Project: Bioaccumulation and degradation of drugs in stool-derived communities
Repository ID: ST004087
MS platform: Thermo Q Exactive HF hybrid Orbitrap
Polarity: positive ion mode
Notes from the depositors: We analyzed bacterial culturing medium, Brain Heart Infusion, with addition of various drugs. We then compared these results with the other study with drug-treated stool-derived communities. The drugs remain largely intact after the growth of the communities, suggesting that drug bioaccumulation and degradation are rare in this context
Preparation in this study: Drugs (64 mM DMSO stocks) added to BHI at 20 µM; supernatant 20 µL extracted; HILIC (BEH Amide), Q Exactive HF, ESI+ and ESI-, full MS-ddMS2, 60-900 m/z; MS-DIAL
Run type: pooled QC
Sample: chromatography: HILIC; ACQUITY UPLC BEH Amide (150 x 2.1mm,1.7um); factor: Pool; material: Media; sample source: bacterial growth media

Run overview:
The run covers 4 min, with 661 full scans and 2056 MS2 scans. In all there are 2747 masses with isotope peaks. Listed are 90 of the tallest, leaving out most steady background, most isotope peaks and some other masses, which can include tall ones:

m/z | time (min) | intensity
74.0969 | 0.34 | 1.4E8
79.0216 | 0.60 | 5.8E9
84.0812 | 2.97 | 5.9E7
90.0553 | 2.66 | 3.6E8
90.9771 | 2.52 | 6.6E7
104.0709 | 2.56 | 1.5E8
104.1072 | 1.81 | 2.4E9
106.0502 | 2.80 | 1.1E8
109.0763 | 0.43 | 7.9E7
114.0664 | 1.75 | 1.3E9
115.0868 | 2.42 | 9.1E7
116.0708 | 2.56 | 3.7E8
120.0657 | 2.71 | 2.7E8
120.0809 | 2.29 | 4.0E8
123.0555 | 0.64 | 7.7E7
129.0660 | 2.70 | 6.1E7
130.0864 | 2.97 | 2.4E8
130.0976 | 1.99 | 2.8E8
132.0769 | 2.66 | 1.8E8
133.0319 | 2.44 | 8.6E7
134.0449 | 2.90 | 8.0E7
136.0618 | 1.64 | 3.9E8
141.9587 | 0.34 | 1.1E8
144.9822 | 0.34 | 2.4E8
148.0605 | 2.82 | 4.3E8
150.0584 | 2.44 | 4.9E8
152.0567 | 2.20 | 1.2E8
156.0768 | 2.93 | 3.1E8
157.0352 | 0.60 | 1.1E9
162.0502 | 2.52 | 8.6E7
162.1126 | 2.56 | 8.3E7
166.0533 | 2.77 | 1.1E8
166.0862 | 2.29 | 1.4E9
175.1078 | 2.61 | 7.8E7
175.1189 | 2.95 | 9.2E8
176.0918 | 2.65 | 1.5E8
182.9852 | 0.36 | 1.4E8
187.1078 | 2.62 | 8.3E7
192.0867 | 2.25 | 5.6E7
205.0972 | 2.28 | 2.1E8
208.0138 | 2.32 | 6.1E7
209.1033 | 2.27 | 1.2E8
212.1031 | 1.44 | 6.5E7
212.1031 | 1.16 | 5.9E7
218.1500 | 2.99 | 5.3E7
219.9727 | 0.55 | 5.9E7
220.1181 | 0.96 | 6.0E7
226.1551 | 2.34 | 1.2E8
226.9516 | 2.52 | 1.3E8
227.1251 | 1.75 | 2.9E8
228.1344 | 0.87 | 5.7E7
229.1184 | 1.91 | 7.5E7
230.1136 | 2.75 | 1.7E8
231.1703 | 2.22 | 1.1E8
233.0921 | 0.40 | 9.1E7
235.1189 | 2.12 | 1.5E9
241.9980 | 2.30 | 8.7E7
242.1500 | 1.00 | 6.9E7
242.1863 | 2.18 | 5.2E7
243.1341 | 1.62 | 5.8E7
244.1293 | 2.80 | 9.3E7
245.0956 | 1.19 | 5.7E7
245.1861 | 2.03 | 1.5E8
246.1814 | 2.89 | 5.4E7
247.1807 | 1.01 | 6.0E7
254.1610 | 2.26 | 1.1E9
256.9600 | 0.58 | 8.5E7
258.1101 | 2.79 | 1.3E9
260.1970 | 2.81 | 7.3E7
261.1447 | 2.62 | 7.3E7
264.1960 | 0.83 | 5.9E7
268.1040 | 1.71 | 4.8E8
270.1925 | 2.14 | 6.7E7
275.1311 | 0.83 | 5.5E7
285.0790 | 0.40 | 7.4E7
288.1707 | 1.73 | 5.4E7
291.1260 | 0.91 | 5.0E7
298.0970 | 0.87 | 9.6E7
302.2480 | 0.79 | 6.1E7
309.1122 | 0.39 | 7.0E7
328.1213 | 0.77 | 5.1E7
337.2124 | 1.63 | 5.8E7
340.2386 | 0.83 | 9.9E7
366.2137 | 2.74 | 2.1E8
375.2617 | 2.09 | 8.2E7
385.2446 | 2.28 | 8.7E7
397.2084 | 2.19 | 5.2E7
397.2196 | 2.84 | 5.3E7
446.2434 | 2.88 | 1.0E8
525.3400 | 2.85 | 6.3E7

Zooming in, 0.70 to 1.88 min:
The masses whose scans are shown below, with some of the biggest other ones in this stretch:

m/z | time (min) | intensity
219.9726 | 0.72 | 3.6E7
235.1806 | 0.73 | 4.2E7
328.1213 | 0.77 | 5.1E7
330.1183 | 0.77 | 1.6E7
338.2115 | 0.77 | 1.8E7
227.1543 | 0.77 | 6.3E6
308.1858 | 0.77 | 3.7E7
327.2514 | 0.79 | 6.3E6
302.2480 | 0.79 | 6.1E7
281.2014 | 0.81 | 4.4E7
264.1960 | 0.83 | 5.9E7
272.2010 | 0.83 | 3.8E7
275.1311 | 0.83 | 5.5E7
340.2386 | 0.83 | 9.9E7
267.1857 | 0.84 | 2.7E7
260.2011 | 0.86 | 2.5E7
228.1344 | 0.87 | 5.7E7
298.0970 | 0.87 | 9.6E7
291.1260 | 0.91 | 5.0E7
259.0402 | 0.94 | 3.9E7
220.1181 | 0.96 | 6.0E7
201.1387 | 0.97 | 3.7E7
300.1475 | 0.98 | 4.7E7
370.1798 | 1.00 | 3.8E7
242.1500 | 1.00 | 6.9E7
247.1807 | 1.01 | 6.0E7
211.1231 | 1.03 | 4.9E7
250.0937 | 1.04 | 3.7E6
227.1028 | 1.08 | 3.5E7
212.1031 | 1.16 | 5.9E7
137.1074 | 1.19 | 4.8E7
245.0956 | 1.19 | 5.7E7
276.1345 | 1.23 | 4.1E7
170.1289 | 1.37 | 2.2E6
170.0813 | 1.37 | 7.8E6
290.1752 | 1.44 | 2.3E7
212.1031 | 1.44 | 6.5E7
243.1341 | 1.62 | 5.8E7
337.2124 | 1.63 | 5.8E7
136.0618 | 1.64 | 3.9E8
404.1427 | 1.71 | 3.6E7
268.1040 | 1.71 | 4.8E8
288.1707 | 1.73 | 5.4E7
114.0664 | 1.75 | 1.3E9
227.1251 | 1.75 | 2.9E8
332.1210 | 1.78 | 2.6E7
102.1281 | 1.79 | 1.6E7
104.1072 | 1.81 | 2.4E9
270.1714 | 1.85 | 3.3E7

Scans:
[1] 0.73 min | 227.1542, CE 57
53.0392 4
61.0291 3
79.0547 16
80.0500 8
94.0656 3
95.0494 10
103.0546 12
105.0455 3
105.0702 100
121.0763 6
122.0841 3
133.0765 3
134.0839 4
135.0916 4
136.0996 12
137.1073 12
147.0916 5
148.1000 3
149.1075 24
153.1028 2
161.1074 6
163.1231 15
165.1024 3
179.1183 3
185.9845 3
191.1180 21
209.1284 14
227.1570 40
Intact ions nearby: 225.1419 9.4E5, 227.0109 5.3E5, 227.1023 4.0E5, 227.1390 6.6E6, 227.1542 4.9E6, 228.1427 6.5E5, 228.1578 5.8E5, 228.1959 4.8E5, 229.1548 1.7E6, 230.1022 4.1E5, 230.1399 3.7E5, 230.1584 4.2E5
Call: The ion is C15H19N2+.
Assigned peaks:
- 53.0392 C4H5+
- 79.0547 C6H7+
- 80.0500 C5H6N+
- 103.0546 C8H7+
- 105.0702 C8H9+
- 121.0763 C7H9N2+
- 136.0996 C8H12N2+•
- 137.1073 C8H13N2+
- 147.0916 C9H11N2+
- 149.1075 C9H13N2+
- 161.1074 C10H13N2+
- 163.1231 C10H15N2+
- 227.1570 precursor

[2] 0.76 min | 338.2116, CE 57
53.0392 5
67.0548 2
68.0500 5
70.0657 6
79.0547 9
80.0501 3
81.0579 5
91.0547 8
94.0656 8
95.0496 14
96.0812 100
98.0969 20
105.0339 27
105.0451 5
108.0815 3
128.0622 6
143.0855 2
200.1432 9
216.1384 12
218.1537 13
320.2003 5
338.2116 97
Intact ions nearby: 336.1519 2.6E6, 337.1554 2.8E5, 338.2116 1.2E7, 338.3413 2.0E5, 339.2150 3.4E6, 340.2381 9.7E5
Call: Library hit: lobeline; C22H27NO2; [M+H]+; CN1C(CC(=O)c2ccccc2)CCCC1CC(O)c1ccccc1.
Assigned peaks:
- 67.0548 C5H7+
- 68.0500 C4H6N+
- 70.0657 C4H8N+
- 79.0547 C6H7+
- 91.0547 C7H7+ benzyl/tropylium
- 94.0656 C6H8N+
- 95.0496 C6H7O+
- 96.0812 C6H10N+
- 98.0969 C6H12N+
- 105.0339 C7H5O+ benzoyl
- 108.0815 C7H10N+
- 143.0855 C11H11+
- 200.1432 C14H18N+
- 216.1384 C14H18NO+
- 218.1537 C14H20NO+
- 338.2116 precursor

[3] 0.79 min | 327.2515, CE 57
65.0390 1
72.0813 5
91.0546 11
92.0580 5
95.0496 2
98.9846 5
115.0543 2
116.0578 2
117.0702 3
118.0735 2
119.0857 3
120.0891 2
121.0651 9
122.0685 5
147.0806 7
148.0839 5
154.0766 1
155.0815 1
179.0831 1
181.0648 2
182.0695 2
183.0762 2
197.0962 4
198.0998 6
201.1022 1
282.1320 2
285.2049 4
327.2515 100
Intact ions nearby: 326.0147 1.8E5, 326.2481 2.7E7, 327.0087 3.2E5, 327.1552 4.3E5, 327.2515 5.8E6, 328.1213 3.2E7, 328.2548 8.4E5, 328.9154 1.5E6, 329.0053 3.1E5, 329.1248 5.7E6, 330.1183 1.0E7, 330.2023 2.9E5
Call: [M+H]+ of C22H31NO, probably tolterodine, Cc1ccc(O)c(C(CCN(C(C)C)C(C)C)c2ccccc2)c1. Class: Benzene and substituted derivatives. The selected precursor is its M+1 isotope peak.

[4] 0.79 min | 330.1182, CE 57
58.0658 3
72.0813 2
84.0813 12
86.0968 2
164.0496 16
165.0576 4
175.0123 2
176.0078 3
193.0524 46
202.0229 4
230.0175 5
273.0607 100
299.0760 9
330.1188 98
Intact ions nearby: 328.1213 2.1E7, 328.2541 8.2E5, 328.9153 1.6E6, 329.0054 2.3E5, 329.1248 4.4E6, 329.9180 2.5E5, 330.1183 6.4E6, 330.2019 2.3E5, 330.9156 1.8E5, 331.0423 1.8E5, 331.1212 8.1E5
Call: The ion is C18H19ClN3O+. The selected precursor is its M+2 isotope peak.

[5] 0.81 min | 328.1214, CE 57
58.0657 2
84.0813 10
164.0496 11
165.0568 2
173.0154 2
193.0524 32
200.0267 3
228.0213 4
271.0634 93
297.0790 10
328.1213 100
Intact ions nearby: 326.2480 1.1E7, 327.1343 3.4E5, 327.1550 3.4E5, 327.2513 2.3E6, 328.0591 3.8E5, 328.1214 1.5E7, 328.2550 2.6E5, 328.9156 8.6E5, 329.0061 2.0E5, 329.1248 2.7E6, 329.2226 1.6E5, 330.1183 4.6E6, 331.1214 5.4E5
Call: Putatively Loxapine (C18H18ClN3O, [M+H]+): CN1CCN(C2=Nc3ccccc3Oc3ccc(Cl)cc32)CC1 No standard was run, so an isomer is possible. Class: Organoheterocyclic compounds / Benzoxazepines.
Assigned peaks:
- 58.0657 C3H8N+
- 84.0813 C5H10N+
- 173.0154 C11H6Cl+
- 193.0524 C10H10ClN2+
- 200.0267 C12H7ClN+
- 228.0213 C13H7ClNO+
- 271.0634 C15H12ClN2O+
- 297.0790 C17H14ClN2O+
- 328.1213 precursor

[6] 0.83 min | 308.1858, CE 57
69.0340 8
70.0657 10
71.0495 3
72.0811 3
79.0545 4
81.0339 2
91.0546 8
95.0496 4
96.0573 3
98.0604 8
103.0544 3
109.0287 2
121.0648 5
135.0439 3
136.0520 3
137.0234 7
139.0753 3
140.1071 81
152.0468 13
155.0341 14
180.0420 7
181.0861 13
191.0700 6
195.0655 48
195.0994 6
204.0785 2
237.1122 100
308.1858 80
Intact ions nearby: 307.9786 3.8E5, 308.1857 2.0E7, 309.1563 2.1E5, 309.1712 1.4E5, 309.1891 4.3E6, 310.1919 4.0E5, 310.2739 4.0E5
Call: [M+H]+, C17H25NO4, COc1cc(OC)c(C(=O)CCCN2CCCC2)c(OC)c1, Buflomedil [level 2] Isomers are not excluded.
Assigned peaks:
- 69.0340 C4H5O+
- 70.0657 C4H8N+ pyrrolinium (proline/pyrrolidine immonium)
- 71.0495 C4H7O+
- 72.0811 C4H10N+
- 79.0545 C6H7+
- 81.0339 C5H5O+
- 91.0546 C7H7+
- 95.0496 C6H7O+
- 98.0604 C5H8NO+
- 103.0544 C8H7+
- 109.0287 C6H5O2+
- 121.0648 C8H9O+
- 135.0439 C8H7O2+ methylenedioxybenzyl or methoxybenzoyl
- 137.0234 C7H5O3+
- 139.0753 C8H11O2+
- 140.1071 C8H14NO+
- 152.0468 C8H8O3+•
- 155.0341 C7H7O4+
- 181.0861 C10H13O3+
- 191.0700 C11H11O3+
- 195.0655 C10H11O4+
- 237.1122 C13H17O4+
- 308.1858 precursor

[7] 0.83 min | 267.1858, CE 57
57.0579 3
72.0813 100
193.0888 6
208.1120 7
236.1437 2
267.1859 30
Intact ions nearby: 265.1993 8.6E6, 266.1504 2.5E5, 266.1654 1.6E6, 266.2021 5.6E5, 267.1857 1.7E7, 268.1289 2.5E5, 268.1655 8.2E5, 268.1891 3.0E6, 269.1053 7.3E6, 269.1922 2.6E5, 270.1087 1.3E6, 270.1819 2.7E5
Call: [M+H]+ of desipramine (C18H22N2); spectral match. CNCCCN1c2ccccc2CCc2ccccc21. Class: Organoheterocyclic compounds > Benzazepines.
Assigned peaks:
- 72.0813 C4H10N+
- 208.1120 C15H14N+
- 236.1437 C17H18N+
- 267.1859 precursor

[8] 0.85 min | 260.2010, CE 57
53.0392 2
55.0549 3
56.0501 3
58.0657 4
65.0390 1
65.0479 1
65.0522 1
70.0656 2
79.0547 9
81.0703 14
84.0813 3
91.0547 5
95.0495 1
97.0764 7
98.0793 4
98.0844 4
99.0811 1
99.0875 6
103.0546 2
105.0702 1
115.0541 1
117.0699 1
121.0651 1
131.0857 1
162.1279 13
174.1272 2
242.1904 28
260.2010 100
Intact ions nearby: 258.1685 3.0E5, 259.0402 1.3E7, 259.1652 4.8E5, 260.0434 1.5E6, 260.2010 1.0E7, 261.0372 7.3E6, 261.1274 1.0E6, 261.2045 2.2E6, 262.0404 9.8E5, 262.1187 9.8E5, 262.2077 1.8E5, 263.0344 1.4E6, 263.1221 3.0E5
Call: Best structure, with high confidence: Vesamicol, OC1CCCCC1N1CCC(c2ccccc2)CC1 (C17H25NO, [M+H]+). Class: Piperidines.
Chance of each structure for C17H25NO [M+H]+:
- Vesamicol, OC1CCCCC1N1CCC(c2ccccc2)CC1: 100%
- not listed: 0%
Assigned peaks:
- 53.0392 C4H5+
- 55.0549 C4H7+
- 56.0501 C3H6N+
- 58.0657 C3H8N+
- 70.0656 C4H8N+
- 79.0547 C6H7+
- 81.0703 C6H9+
- 84.0813 C5H10N+ tetrahydropyridinium (piperidine type)
- 91.0547 C7H7+ benzyl/tropylium
- 103.0546 C8H7+
- 105.0702 C8H9+
- 115.0541 C9H7+
- 117.0699 C9H9+
- 121.0651 C8H9O+
- 162.1279 C11H16N+
- 174.1272 C12H16N+
- 242.1904 C17H24N+
- 260.2010 precursor

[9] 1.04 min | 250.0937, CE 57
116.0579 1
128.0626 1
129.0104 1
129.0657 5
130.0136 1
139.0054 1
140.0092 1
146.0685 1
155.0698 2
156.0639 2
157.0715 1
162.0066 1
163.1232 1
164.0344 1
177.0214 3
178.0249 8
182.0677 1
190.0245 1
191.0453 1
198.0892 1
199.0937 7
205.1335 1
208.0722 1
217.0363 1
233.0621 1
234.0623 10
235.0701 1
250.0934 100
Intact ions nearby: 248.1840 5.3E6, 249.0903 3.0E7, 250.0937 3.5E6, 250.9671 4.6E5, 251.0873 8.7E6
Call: Ion C10H12N5O3+, likely [M+H]+ of C10H11N5O3; structure open. A better scan would help confirm this.
Chance of each structure for C10H11N5O3 [M+H]+:
- Nc1ncnc2c1ncn2C1OC(CO)C=C1O: 9%
- Nc1ncnc2c1ncn2C1C=C(O)C(CO)O1 (in silico): 5%
- Nc1ncnc2c1ncn2C1OC(CO)C2OC21: 3%
- not listed: 83%
Assigned peaks:
- 129.0657 C5H9N2O2+
- 140.0092 C4H2N3O3+
- 156.0639 C5H8N4O2+•
- 157.0715 C5H9N4O2+
- 164.0344 C8H6NO3+
- 178.0249 C7H4N3O3+
- 182.0677 C6H8N5O2+
- 191.0453 C9H7N2O3+
- 208.0722 C9H10N3O3+
- 234.0623 C9H8N5O3+
- 235.0701 C9H9N5O3+•
- 250.0934 precursor

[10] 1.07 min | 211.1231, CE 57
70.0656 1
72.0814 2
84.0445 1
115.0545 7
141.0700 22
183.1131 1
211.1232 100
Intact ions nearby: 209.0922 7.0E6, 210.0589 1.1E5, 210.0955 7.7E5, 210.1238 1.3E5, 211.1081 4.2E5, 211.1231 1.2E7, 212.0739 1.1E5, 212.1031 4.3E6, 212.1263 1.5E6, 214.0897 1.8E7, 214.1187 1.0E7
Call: Best structure, with high confidence: naphazoline, c1ccc2c(CC3=NCCN3)cccc2c1 (C14H14N2, [M+H]+).
Chance of each structure for C14H14N2 [M+H]+:
- naphazoline, c1ccc2c(CC3=NCCN3)cccc2c1: 94%
- 2-(naphthalen-2-ylmethyl)-4,5-dihydro-1H-imidazole, c1ccc2cc(CC3=NCCN3)ccc2c1: 4%
- not listed: 2%
Assigned peaks:
- 70.0656 C4H8N+
- 72.0814 C4H10N+
- 115.0545 C9H7+
- 141.0700 C11H9+
- 211.1232 precursor

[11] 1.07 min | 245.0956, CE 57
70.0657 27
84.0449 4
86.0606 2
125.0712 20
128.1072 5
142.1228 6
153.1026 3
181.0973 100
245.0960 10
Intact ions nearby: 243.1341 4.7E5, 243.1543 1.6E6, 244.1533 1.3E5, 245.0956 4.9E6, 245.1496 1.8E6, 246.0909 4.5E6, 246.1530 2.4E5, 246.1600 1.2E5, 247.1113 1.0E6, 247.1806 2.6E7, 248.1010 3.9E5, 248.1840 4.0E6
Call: Ion C10H17N2O3S+, likely [M+H]+ of C10H16N2O3S; structure open.
Chance of each structure for C10H16N2O3S [M+H]+:
- Cyclo(L-Pro-OMet), C[S+]([O-])CCC1NC(=O)C2CCCN2C1=O: 49%
- not listed: 51%
Assigned peaks:
- 70.0657 C4H8N+
- 125.0712 C6H9N2O+
- 128.1072 C7H14NO+
- 142.1228 C8H16NO+
- 181.0973 C9H13N2O2+
- 245.0960 precursor

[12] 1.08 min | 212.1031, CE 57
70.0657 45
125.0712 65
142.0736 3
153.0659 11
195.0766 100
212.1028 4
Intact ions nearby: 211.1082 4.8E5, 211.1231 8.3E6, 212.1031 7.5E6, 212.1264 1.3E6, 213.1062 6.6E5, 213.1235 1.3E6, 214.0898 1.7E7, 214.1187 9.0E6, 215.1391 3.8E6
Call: Ion C9H14N3O3+, likely [M+H]+ of C9H13N3O3; structure open. Class: Carboxylic acids and derivatives.
Chance of each structure for C9H13N3O3 [M+H]+:
- NC(=O)CC1NC(=O)C2CCCN2C1=O (in silico): 12%
- not listed: 88%
Assigned peaks:
- 70.0657 C4H8N+
- 125.0712 C6H9N2O+
- 153.0659 C7H9N2O2+
- 195.0766 C9H11N2O3+
- 212.1028 precursor

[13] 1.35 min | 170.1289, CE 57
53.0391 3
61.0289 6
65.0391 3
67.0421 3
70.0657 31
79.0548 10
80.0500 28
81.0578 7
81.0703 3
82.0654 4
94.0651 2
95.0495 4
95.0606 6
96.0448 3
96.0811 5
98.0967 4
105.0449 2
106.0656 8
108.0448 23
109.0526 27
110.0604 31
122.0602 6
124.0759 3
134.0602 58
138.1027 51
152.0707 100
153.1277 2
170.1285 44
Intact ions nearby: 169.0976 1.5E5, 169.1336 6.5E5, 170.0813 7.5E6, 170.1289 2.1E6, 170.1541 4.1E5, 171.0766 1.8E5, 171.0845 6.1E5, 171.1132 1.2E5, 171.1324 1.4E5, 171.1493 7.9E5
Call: Ion formula probably C8H16N3O+. This spectrum alone may not be enough to confirm it. The spectrum may be mixed.

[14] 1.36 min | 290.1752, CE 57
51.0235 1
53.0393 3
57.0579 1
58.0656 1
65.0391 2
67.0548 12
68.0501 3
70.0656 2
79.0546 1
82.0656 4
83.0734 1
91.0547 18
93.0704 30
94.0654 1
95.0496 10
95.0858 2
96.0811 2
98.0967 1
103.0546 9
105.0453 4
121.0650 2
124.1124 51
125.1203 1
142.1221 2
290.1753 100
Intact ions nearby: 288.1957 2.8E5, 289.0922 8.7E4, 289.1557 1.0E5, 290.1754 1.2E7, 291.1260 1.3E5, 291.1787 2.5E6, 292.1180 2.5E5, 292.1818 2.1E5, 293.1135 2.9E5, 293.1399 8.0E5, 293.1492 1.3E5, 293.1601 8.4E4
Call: The ion is C17H24NO3+. Class: Tropane alkaloids.
Assigned peaks:
- 53.0393 C4H5+
- 67.0548 C5H7+
- 68.0501 C4H6N+
- 82.0656 C5H8N+
- 91.0547 C7H7+
- 93.0704 C7H9+
- 95.0496 C6H7O+
- 103.0546 C8H7+
- 124.1124 C8H14N+
- 142.1221 C8H16NO+
- 290.1753 precursor

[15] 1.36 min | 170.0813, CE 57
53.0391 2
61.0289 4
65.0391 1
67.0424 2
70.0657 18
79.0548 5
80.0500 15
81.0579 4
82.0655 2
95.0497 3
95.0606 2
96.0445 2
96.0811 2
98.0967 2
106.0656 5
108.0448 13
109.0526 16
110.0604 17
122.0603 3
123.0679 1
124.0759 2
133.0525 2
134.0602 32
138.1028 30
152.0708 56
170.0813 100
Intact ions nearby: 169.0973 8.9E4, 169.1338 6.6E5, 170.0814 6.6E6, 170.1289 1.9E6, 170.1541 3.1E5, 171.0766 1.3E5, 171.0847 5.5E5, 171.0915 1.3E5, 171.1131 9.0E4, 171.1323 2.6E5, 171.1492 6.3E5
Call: Ion C8H12NO3+, likely [M+H]+ of C8H11NO3; structure open.
Chance of each structure for C8H11NO3 [M+H]+:
- pyridoxine, Cc1ncc(CO)c(CO)c1O: 5%
- 1-pyridin-3-ylpropane-1,2,3-triol, OCC(O)C(O)c1cccnc1: 4%
- OCC(O)Cc1ccncc1O (in silico): 3%
- not listed: 88%
Assigned peaks:
- 61.0289 C2H5O2+
- 70.0657 C4H8N+
- 79.0548 C6H7+
- 80.0500 C5H6N+
- 95.0497 C6H7O+
- 96.0811 C6H10N+
- 106.0656 C7H8N+
- 108.0448 C6H6NO+
- 109.0526 C6H7NO+•
- 110.0604 C6H8NO+
- 122.0603 C7H8NO+
- 134.0602 C8H8NO+
- 152.0708 C8H10NO2+
- 170.0813 precursor

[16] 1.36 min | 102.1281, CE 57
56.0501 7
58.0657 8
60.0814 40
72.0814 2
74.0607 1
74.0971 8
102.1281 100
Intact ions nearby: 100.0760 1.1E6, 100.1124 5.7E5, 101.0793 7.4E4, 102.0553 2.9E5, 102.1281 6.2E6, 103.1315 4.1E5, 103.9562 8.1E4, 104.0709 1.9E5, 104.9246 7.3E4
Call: The ion is C6H16N+. Class: Organonitrogen compounds.
Assigned peaks:
- 58.0657 C3H8N+
- 60.0814 C3H10N+
- 72.0814 C4H10N+
- 74.0971 C4H12N+
- 102.1281 precursor

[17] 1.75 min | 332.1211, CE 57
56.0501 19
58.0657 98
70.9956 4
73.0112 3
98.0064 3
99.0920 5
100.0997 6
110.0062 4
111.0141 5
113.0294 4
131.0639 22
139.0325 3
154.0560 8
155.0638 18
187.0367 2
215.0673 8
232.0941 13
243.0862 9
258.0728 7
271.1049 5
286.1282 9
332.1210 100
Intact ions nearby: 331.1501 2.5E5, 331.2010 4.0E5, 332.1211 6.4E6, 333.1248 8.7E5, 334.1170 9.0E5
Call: [M+H]+ of nizatidine (C12H21N5O2S2); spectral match. CNC(=C[N+](=O)[O-])NCCSCc1csc(CN(C)C)n1 Ambiguous: CN=C(C[N+](=O)[O-])NCCSCc1csc(CN(C)C)n1 fits too.
Assigned peaks:
- 56.0501 C3H6N+
- 58.0657 C3H8N+
- 99.0920 C5H11N2+
- 131.0639 C5H11N2S+
- 139.0325 C6H7N2S+
- 155.0638 C7H11N2S+
- 187.0367 C7H11N2S2+
- 215.0673 C9H15N2S2+
- 232.0941 C9H18N3S2+
- 258.0728 C10H16N3OS2+
- 271.1049 C11H19N4S2+
- 332.1210 precursor

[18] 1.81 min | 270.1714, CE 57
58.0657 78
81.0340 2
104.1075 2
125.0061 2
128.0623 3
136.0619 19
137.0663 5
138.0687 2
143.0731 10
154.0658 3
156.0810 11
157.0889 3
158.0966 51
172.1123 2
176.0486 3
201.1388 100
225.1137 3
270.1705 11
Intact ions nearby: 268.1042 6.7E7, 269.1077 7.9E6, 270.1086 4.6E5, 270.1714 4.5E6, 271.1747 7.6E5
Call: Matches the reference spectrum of rizatriptan. Formula C15H19N5, ion [M+H]+, structure CN(C)CCc1c[nH]c2ccc(Cn3cncn3)cc12. Regioisomers cannot be ruled out by MS2. Class: Organoheterocyclic compounds > Indoles and derivatives.
Assigned peaks:
- 58.0657 C3H8N+ dimethyliminium
- 143.0731 C10H9N+•
- 154.0658 C11H8N+
- 156.0810 C11H10N+
- 158.0966 C11H12N+
- 172.1123 C12H14N+
- 201.1388 C13H17N2+
- 225.1137 C13H13N4+
- 270.1705 precursor

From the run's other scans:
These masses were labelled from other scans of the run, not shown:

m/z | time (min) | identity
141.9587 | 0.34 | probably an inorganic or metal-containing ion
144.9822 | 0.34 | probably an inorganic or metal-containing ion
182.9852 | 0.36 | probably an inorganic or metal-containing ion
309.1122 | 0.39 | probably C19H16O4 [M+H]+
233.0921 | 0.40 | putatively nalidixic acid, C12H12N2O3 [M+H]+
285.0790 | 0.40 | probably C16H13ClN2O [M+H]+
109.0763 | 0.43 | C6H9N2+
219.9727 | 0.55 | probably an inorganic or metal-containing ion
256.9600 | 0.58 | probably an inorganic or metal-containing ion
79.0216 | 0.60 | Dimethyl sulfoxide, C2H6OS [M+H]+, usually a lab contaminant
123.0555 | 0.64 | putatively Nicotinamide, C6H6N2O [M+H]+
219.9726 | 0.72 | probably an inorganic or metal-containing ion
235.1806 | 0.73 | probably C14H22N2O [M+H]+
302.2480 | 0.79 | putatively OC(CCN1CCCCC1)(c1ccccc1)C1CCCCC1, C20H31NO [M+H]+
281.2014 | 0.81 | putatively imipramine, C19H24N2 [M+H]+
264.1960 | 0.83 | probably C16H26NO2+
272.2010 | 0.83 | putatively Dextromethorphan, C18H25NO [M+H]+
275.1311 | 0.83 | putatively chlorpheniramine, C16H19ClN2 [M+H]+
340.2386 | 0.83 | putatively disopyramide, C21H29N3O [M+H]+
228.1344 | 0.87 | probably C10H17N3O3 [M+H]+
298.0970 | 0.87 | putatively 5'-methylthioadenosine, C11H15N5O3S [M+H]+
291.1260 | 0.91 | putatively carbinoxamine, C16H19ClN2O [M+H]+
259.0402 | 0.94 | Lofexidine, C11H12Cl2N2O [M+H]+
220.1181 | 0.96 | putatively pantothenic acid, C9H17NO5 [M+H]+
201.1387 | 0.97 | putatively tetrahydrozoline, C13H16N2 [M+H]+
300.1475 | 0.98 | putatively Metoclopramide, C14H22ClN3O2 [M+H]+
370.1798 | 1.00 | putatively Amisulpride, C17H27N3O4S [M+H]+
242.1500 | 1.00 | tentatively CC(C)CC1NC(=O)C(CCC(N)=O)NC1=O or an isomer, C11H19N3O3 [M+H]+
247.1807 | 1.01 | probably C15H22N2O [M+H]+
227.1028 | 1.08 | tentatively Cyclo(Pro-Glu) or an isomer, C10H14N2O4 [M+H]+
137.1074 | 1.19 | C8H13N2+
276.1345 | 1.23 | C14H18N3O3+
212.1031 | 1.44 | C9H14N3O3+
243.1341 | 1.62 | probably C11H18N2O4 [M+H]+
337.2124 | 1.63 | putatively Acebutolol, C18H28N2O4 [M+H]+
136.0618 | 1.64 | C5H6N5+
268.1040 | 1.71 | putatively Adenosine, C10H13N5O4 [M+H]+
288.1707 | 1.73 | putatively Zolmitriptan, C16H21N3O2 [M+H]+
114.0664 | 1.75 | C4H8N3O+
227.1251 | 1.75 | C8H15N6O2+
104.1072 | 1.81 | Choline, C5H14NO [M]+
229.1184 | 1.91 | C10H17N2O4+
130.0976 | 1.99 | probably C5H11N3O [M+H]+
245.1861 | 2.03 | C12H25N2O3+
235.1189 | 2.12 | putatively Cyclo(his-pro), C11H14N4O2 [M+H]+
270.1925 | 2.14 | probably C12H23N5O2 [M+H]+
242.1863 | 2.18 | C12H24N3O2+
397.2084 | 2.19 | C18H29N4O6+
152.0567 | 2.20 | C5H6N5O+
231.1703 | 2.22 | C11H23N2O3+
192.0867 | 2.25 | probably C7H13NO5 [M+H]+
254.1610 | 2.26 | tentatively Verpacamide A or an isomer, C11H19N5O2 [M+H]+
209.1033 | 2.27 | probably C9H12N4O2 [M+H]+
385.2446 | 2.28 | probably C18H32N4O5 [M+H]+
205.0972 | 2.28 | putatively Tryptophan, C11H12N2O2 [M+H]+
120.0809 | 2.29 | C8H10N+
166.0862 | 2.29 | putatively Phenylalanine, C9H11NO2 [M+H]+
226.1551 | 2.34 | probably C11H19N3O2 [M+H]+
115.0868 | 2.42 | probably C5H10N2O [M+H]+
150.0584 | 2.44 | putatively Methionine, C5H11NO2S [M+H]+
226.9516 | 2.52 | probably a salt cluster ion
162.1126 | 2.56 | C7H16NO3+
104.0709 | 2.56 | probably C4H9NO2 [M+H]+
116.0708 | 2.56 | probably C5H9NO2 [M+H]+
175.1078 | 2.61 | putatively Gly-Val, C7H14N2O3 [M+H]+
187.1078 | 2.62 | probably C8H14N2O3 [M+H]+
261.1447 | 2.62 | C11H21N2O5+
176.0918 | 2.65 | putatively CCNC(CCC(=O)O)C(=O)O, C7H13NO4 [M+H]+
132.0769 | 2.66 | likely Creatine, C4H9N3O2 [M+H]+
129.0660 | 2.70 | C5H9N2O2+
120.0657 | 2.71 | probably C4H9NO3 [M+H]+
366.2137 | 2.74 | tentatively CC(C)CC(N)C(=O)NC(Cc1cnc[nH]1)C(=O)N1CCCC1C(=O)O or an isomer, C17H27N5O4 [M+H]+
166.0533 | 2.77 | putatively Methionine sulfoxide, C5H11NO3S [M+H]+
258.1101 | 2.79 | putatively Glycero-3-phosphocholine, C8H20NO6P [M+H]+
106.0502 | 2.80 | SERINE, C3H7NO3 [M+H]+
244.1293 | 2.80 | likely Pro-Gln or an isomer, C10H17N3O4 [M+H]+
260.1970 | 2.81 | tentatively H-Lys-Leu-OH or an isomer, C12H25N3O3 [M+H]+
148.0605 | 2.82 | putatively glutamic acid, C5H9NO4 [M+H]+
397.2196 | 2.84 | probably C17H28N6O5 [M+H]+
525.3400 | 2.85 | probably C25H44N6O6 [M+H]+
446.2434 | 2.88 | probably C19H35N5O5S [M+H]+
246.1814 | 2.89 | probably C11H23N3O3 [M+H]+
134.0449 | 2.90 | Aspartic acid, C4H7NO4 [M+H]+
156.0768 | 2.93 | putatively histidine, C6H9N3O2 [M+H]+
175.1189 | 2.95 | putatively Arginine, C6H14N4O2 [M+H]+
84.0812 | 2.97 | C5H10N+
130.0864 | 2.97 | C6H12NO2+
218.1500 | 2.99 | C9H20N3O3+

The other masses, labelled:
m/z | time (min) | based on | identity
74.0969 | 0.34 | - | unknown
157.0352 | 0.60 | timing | probably [2M+H]+ of the molecule that gives 79.0216 (Dimethyl sulfoxide), usually a lab contaminant
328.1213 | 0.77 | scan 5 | putatively Loxapine, C18H18ClN3O [M+H]+
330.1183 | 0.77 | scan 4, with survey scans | probably an isotope peak of 328.1213
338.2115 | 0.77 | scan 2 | putatively lobeline, C22H27NO2 [M+H]+
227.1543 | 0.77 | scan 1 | C15H19N2+
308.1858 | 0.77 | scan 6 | putatively Buflomedil, C17H25NO4 [M+H]+
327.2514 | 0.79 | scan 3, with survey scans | probably an isotope peak of 326.2480
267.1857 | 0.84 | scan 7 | putatively desipramine, C18H22N2 [M+H]+
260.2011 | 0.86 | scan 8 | Vesamicol, C17H25NO [M+H]+
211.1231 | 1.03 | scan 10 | naphazoline, C14H14N2 [M+H]+
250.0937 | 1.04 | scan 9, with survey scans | probably an isotope peak of 249.0904, and not the ion that its scan alone suggests
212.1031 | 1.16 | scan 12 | probably C9H13N3O3 [M+H]+
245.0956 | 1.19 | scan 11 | probably C10H16N2O3S [M+H]+
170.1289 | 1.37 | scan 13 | tentatively C8H16N3O+ (the spectrum may be mixed)
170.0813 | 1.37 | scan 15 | probably C8H11NO3 [M+H]+
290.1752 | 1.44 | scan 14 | C17H24NO3+
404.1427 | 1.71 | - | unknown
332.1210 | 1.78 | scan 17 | putatively nizatidine or an isomer, C12H21N5O2S2 [M+H]+
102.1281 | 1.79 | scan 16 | C6H16N+
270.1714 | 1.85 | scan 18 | putatively rizatriptan, C15H19N5 [M+H]+
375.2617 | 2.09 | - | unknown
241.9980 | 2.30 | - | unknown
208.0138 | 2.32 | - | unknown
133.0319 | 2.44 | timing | probably [M+H-NH3]+ of the molecule that gives 150.0584 (putatively Methionine)
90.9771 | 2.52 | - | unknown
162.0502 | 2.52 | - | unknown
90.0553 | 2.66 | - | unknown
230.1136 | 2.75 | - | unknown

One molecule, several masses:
- At 0.60 min, 2 masses probably come from one molecule, Dimethyl sulfoxide (C2H6OS), usually a lab contaminant: 79.0216 [M+H]+ and 157.0352 [2M+H]+.
- At 2.44 min, 2 masses probably come from one molecule, putatively Methionine (C5H11NO2S): 150.0584 [M+H]+ and 133.0319 [M+H-NH3]+.